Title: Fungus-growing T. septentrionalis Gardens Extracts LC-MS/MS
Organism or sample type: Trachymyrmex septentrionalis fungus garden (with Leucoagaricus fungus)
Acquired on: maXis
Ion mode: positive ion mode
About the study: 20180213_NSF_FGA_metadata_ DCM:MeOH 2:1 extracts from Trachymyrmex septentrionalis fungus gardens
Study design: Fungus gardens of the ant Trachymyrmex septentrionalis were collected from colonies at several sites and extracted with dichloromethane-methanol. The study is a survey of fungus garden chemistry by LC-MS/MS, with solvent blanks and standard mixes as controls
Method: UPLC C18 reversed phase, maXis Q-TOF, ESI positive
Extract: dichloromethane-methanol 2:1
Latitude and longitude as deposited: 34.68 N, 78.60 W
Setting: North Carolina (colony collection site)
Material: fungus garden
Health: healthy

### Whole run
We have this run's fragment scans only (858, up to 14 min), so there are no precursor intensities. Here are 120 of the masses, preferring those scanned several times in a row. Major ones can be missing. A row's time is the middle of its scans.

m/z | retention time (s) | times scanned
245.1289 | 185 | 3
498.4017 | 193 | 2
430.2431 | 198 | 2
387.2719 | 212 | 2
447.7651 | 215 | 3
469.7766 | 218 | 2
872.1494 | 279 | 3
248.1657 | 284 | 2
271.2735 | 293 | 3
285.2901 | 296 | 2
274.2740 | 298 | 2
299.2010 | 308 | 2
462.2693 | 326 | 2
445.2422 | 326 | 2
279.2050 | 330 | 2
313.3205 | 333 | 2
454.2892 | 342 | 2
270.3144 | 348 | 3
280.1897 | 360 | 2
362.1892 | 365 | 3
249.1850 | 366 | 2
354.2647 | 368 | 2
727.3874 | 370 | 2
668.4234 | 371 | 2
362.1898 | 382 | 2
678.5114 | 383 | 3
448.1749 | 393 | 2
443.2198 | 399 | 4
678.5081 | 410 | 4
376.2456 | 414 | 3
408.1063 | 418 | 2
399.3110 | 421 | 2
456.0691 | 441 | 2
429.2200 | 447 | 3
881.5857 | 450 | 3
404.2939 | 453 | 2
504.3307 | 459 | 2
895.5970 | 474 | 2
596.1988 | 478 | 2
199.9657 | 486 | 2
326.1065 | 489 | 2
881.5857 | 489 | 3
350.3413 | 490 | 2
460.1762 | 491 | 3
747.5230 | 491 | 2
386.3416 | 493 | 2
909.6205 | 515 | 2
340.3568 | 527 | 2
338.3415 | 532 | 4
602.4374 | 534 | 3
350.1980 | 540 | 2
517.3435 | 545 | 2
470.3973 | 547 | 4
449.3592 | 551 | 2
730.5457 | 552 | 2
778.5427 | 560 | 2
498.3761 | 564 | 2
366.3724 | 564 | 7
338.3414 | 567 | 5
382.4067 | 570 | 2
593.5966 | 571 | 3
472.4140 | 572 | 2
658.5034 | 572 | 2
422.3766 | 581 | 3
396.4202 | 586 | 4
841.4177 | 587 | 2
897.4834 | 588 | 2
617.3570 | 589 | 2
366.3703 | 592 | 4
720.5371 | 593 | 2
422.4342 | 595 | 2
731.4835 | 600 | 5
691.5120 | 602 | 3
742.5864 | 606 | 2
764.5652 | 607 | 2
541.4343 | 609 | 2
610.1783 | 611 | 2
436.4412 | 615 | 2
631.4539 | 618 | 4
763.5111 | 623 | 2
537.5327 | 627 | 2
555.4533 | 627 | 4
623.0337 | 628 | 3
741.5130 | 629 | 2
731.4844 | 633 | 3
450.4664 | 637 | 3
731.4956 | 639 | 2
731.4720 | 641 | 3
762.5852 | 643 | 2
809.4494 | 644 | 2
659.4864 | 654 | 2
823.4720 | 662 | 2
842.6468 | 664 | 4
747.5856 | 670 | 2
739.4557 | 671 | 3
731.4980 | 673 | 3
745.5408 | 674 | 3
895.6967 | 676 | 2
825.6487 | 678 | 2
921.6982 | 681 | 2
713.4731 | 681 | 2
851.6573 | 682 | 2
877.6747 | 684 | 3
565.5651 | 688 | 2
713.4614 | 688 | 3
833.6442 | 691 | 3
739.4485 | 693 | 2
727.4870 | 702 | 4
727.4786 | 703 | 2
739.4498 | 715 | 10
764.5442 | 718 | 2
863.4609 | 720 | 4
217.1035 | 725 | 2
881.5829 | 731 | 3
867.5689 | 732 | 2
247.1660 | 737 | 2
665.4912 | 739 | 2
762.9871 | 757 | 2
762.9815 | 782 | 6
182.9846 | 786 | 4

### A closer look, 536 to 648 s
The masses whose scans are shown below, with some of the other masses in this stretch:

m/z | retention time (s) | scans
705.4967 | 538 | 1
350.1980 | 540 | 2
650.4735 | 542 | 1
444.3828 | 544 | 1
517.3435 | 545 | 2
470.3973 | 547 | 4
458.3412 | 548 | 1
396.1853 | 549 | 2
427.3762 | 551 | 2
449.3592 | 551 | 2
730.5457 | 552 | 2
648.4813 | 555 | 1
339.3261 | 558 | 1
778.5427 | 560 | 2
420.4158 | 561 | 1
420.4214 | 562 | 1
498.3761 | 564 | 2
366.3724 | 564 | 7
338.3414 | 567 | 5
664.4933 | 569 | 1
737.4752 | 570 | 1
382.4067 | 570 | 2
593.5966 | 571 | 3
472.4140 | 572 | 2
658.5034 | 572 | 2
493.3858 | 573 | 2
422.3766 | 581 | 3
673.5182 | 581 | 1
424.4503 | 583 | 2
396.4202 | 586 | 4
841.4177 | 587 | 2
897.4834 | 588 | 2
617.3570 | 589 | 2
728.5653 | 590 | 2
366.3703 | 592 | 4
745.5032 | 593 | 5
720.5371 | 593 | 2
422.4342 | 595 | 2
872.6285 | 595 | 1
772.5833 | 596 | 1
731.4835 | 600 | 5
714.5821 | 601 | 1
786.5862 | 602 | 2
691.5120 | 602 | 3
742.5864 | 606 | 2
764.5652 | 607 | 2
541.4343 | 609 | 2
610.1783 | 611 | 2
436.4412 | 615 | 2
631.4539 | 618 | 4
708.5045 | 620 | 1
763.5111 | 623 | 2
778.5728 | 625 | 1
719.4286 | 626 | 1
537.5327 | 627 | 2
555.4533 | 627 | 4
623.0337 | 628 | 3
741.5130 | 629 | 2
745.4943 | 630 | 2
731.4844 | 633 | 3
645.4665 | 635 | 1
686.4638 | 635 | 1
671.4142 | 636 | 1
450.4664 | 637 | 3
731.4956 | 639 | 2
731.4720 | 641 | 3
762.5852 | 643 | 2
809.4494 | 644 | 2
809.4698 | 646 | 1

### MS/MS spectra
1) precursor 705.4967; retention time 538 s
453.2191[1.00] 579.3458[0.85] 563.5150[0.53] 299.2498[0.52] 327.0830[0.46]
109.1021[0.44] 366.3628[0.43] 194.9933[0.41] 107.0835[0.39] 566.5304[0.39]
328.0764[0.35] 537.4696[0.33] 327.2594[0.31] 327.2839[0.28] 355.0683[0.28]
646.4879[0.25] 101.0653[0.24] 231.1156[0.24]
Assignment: By mass alone: 109.1021 C8H13+.

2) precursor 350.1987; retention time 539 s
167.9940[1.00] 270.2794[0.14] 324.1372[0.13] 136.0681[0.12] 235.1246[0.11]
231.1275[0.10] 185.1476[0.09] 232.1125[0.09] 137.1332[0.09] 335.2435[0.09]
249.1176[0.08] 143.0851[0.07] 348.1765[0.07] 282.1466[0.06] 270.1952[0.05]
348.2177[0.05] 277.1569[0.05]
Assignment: Best ion formula, uncertain: C20H32NS2+. A better scan would help confirm this. (p = 0.64).
Annotated peaks:
  137.1332: C10H17+
  143.0851: C11H11+
  167.9940: C7H6NS2+ (C13H26 lost)
Chance of each structure for C20H31NS2 [M+H]+:
  2-(2-pentyloctylsulfanyl)-1,3-benzothiazole, CCCCCCC(CCCCC)CSc1nc2ccccc2s1 (14%)
  something else (86%)

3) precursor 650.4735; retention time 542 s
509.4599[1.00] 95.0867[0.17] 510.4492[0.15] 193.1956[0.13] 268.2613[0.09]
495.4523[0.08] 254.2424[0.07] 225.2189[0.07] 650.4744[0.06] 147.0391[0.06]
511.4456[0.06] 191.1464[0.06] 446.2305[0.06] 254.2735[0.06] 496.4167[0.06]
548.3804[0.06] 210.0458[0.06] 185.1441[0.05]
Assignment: Fragments are those of a phosphatidylethanolamine. Mass fits PE 29:0, C34H68NO8P, as [M+H]+. Only the total of carbons and double bonds is known.
Annotated peaks:
  95.0867: C7H11+
  193.1956: C14H25+
  509.4599: C32H61O4+ (C2H8NO4P lost)
  510.4492: C31H60NO4+ (C3H9O4P lost)
  650.4744: precursor

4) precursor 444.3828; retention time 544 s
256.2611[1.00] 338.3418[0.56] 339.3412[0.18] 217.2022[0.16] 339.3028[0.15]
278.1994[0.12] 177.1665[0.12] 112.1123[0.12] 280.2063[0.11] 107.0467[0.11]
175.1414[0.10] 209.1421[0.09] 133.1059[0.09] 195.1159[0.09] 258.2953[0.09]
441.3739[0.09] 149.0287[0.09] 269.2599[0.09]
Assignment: Best ion formula, uncertain: C29H50NO2+.

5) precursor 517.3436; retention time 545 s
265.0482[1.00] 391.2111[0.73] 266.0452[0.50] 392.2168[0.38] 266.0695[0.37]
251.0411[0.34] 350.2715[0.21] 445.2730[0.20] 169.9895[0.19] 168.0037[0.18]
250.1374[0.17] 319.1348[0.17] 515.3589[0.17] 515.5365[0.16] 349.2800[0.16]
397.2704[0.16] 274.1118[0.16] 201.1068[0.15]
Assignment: Best ion formula, uncertain: C31H50O4P+. A better scan would help confirm this. Some main peaks are unassigned, so the spectrum may be mixed.

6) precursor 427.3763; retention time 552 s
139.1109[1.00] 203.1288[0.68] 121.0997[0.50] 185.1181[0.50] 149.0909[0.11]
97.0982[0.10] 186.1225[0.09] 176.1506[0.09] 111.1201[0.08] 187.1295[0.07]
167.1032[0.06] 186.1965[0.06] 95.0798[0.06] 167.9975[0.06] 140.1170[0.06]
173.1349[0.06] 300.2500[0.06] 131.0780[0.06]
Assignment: Ion C26H51O4+, likely [M+H]+ of C26H50O4; structure open. (p = 0.87).
Annotated peaks:
  139.1109: C9H15O+
  185.1181: C10H17O3+
  203.1288: C10H19O4+
Chance of each structure for C26H50O4 [M+H]+:
  Dioctyl sebacate, CCCCCCCCOC(=O)CCCCCCCCC(=O)OCCCCCCCC (10%)
  something else (90%)

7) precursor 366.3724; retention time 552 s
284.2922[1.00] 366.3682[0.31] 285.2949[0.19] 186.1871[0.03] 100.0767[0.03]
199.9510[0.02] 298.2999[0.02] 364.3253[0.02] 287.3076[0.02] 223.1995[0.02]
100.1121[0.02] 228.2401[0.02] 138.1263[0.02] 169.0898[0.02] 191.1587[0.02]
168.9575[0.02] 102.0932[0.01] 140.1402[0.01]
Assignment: Composition C24H48NO+; not identified further. A better scan would help confirm this.

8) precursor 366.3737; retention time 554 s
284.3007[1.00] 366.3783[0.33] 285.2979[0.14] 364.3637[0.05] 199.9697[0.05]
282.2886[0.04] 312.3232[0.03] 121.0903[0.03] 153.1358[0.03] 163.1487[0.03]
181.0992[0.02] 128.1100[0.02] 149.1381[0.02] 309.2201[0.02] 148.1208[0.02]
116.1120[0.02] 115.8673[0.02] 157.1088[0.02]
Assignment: Composition C24H48NO+; not identified further. A better scan would help confirm this. Some main peaks are unassigned, so the spectrum may be mixed.

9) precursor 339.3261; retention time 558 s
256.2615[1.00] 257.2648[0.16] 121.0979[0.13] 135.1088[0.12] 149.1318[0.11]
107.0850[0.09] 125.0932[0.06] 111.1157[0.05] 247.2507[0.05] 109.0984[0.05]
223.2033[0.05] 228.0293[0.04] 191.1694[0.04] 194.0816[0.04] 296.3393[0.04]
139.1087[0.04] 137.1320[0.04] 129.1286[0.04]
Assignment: Best ion formula, uncertain: C22H43O2+. Some main peaks are unassigned, so the spectrum may be mixed.

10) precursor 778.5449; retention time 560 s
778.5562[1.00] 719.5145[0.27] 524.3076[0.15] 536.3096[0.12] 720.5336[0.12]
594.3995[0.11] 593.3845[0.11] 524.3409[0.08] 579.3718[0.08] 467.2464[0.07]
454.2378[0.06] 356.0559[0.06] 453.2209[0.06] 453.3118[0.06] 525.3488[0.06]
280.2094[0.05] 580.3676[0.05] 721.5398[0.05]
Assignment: No annotation.

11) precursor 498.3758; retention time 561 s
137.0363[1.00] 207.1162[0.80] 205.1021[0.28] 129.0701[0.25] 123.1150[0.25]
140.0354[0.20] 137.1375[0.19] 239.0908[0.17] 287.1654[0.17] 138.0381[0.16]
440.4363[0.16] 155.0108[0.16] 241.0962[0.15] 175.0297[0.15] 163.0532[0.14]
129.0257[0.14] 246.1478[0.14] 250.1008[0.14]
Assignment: By mass alone: 129.0701 C10H9+.

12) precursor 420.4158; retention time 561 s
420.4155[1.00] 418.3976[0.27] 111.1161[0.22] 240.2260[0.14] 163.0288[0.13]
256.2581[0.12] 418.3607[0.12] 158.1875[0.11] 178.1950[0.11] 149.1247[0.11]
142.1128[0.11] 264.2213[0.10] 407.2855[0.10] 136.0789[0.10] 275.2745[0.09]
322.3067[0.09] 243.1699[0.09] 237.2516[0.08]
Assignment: By mass alone: 111.1161 C8H15+.

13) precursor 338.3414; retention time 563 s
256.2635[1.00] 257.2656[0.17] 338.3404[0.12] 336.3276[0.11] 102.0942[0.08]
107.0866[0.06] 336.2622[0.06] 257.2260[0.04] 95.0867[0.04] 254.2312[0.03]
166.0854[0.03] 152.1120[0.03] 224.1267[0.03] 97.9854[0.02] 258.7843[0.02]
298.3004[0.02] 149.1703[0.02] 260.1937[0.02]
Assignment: Ion C22H44NO+, likely [M+H]+ of C22H43NO; structure open. A better scan would help confirm this. (p = 0.87).
Annotated peaks:
  95.0867: C7H11+
  107.0866: C8H11+
  256.2635: C16H34NO+ (C6H10 lost)
  338.3404: precursor
Chance of each structure for C22H43NO [M+H]+:
  N-cyclohexylhexadecanamide, CCCCCCCCCCCCCCCC(=O)NC1CCCCC1 (31%)
  something else (69%)

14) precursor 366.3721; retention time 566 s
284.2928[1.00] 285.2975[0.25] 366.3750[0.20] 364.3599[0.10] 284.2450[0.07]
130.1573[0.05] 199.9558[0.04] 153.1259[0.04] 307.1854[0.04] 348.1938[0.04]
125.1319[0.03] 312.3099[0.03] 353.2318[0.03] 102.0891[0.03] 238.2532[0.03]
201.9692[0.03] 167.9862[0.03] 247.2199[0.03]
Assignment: [M+H]+ of C24H47NO; probably N-cyclohexyloctadecanamide, CCCCCCCCCCCCCCCCCC(=O)NC1CCCCC1 or a near isomer. A better scan would help confirm this. (p = 0.73).
Annotated peaks:
  284.2928: C18H38NO+ (C6H10 lost)
  366.3750: precursor

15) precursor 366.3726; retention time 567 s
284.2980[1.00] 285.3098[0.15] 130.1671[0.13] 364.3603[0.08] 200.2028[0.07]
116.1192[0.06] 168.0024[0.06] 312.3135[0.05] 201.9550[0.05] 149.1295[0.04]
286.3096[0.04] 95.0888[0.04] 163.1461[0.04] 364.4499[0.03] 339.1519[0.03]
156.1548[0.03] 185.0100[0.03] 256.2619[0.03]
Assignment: Best ion formula, uncertain: C24H48NO+. Some main peaks are unassigned, so the spectrum may be mixed.

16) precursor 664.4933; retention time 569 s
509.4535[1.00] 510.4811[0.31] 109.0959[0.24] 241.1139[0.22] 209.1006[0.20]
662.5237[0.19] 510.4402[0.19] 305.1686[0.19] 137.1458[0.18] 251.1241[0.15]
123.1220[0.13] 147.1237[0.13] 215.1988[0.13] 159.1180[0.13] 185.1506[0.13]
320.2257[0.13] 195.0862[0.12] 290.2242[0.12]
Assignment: By mass alone: 159.1180 C12H15+, 147.1237 C5H15N4O+.

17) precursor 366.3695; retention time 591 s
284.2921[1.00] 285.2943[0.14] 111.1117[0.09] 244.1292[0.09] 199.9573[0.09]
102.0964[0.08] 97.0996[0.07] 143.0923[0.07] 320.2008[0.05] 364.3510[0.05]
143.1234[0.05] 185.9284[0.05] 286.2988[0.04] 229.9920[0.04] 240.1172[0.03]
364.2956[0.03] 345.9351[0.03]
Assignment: Best ion formula, uncertain: C24H48NO+. A better scan would help confirm this.

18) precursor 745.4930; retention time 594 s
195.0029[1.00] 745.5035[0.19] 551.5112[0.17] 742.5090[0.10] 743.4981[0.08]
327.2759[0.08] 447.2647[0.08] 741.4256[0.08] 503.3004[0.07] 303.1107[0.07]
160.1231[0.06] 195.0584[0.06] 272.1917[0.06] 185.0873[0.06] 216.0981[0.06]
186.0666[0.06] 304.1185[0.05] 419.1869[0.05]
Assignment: Best ion formula, uncertain: C38H75NaO10P+.
Annotated peaks:
  195.0029: C3H9NaO6P+
  503.3004: C22H48O10P+
  745.5035: precursor

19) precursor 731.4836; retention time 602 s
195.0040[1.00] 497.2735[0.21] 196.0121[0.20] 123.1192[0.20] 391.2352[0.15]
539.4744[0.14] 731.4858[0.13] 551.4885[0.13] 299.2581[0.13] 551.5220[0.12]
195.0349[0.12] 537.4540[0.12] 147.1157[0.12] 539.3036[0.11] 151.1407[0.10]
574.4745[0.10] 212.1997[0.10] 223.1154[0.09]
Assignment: Best ion formula, uncertain: C37H73NaO10P+.
Annotated peaks:
  299.2581: C18H35O3+
  731.4858: precursor

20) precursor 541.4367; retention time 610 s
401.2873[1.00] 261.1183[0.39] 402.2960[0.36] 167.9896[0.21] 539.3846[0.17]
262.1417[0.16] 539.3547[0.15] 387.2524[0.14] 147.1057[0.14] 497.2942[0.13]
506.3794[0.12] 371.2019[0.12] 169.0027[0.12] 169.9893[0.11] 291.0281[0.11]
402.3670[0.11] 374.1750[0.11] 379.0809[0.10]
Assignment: Best ion formula, uncertain: C30H63NaO4P+. Another ion of the same compound would help confirm this. Some main peaks are unassigned, so the spectrum may be mixed.

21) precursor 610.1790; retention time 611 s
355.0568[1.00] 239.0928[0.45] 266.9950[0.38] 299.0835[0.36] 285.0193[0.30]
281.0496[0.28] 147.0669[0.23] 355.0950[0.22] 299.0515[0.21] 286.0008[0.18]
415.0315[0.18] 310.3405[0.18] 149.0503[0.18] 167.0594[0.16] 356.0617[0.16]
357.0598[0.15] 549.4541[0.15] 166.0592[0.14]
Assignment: Reads as siloxane background ion. A better scan would help confirm this. (p = 0.91)

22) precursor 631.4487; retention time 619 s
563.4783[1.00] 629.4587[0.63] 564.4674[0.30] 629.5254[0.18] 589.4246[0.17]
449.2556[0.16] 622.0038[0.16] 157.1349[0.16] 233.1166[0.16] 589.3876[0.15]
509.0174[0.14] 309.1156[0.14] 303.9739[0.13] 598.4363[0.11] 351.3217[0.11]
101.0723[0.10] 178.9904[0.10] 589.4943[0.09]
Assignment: By mass alone: 157.1349 C8H17N2O+, 101.0723 C4H9N2O+.

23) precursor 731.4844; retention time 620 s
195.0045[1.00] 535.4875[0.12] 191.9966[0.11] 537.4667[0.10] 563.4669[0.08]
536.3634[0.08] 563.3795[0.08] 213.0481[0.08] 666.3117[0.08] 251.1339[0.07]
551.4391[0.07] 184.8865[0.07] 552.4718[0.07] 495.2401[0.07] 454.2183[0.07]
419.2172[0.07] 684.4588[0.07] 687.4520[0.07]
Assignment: Best ion formula, uncertain: C37H73NaO10P+.
Annotated peaks:
  191.9966: C9H5O3P+•

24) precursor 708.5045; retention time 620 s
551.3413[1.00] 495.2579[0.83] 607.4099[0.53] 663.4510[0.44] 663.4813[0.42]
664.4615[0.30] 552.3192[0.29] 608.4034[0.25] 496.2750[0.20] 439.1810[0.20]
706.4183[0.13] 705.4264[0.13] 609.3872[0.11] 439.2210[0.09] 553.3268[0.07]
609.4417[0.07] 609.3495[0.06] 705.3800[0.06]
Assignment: Losses from the precursor: CH3NO to 663.4813, C2H7N to 663.4510. Candidate ion formulas, none certain: C40H70NO9+ 0.28.

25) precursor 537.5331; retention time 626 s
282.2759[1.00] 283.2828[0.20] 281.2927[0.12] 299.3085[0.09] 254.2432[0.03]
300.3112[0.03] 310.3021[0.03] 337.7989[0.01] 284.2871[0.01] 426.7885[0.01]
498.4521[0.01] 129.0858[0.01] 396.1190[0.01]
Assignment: Composition C34H69N2O2+; not identified further. A better scan would help confirm this. Some main peaks are unassigned, so the spectrum may be mixed.

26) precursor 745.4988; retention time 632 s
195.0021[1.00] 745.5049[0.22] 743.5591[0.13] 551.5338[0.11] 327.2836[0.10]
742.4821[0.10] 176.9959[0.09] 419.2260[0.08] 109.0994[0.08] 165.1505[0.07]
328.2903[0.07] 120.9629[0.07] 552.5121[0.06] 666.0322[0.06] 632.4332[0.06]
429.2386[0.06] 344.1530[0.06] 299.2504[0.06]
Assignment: Best ion formula, uncertain: C38H75NaO10P+.
Annotated peaks:
  195.0021: C3H9NaO6P+
  429.2386: C20H39NaO6P+
  745.5049: precursor

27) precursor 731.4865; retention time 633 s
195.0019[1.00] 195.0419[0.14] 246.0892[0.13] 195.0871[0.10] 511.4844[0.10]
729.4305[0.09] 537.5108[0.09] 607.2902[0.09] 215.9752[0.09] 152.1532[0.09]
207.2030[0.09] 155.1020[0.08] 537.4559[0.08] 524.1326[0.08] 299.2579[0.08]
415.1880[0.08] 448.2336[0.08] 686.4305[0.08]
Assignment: Best ion formula, uncertain: C37H73NaO10P+.
Annotated peaks:
  195.0019: C3H9NaO6P+
  195.0871: C7H15O6+
  246.0892: C14H14O4+•
  299.2579: C18H35O3+
  415.1880: C18H33NaO7P+

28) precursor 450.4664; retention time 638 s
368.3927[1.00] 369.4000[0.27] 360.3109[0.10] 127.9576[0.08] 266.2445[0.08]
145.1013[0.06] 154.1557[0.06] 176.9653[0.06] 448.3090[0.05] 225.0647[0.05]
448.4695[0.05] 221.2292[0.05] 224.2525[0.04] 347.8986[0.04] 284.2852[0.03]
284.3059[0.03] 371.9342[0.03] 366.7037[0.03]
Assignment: Best ion formula, uncertain: C30H60NO+. A better scan would help confirm this. Some main peaks are unassigned, so the spectrum may be mixed.

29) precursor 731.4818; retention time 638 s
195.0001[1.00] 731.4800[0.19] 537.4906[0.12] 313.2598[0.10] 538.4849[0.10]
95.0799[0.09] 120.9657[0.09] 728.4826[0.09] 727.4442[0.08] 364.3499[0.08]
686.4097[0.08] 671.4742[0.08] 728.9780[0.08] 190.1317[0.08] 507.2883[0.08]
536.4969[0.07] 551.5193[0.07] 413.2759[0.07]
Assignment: Best ion formula, uncertain: C37H73NaO10P+.
Annotated peaks:
  537.4906: C34H65O4+ (C3H8NaO6P lost)
  731.4800: precursor

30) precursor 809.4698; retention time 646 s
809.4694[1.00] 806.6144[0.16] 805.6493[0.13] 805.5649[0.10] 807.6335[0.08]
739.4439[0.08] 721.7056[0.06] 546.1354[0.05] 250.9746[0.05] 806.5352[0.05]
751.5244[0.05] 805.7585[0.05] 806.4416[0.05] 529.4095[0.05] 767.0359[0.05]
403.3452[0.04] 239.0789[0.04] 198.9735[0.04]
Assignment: Best ion formula, uncertain: C42H75KO10P+. Another ion of the same compound would help confirm this.

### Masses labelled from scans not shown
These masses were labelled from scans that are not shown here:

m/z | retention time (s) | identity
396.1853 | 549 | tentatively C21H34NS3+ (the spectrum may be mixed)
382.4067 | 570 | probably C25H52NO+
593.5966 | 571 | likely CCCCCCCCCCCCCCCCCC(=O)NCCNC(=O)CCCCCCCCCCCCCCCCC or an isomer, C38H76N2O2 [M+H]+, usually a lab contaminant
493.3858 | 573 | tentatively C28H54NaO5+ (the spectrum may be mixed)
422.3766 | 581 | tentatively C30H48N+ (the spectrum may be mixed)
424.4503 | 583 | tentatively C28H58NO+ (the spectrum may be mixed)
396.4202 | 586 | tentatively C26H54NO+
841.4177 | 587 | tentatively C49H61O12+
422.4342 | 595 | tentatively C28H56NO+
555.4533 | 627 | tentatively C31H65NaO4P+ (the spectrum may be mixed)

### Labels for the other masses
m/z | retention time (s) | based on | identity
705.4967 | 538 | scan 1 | unlabelled
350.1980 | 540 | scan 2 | tentatively C20H32NS2+
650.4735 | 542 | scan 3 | PE 29:0, C34H68NO8P [M+H]+
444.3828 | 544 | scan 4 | tentatively C29H50NO2+
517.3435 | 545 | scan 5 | tentatively C31H50O4P+ (the spectrum may be mixed)
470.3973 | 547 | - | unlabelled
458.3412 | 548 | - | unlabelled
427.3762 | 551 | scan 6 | probably C26H50O4 [M+H]+
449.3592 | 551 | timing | probably [M+Na]+ of the molecule that gives 427.3762 (C26H50O4)
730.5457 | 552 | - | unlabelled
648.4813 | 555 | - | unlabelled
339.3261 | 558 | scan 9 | tentatively C22H43O2+ (the spectrum may be mixed)
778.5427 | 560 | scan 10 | unlabelled
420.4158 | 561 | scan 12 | unlabelled
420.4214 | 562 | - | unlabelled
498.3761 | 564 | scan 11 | unlabelled
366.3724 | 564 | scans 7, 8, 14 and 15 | likely N-cyclohexyloctadecanamide or an isomer, C24H47NO [M+H]+, usually a lab contaminant
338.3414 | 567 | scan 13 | probably C22H43NO [M+H]+
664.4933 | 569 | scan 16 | unlabelled
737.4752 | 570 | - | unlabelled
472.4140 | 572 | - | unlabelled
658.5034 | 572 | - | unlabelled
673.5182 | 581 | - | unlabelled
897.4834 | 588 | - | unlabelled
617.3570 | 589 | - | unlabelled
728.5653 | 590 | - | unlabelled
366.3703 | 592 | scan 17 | tentatively C24H48NO+
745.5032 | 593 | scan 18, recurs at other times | tentatively C38H75NaO10P+ (perhaps background, or a peak's tail)
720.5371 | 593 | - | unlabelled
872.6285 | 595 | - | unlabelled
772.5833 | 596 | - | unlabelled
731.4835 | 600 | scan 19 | tentatively C37H73NaO10P+
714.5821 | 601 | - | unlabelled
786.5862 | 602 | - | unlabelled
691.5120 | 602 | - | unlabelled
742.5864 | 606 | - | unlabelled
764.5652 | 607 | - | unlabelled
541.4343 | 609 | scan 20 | tentatively C30H63NaO4P+ (the spectrum may be mixed)
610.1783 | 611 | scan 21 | probably a siloxane background ion
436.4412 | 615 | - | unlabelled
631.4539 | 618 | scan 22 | unlabelled
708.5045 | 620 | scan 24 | unlabelled
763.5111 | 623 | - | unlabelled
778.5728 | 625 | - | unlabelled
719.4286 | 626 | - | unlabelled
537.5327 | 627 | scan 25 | probably C34H69N2O2+ (the spectrum may be mixed)
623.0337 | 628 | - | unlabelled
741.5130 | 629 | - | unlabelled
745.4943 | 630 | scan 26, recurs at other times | tentatively C38H75NaO10P+ (perhaps background, or a peak's tail)
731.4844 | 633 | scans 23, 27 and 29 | tentatively C37H73NaO10P+
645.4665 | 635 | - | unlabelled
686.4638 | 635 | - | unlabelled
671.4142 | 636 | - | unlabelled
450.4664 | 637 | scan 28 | tentatively C30H60NO+ (the spectrum may be mixed)
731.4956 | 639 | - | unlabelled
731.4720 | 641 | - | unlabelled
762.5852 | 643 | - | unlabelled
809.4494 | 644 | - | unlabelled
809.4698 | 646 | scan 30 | tentatively C42H75KO10P+

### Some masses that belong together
- At 551 s, 2 masses probably come from one molecule, C26H50O4: 427.3762 [M+H]+ and 449.3592 [M+Na]+.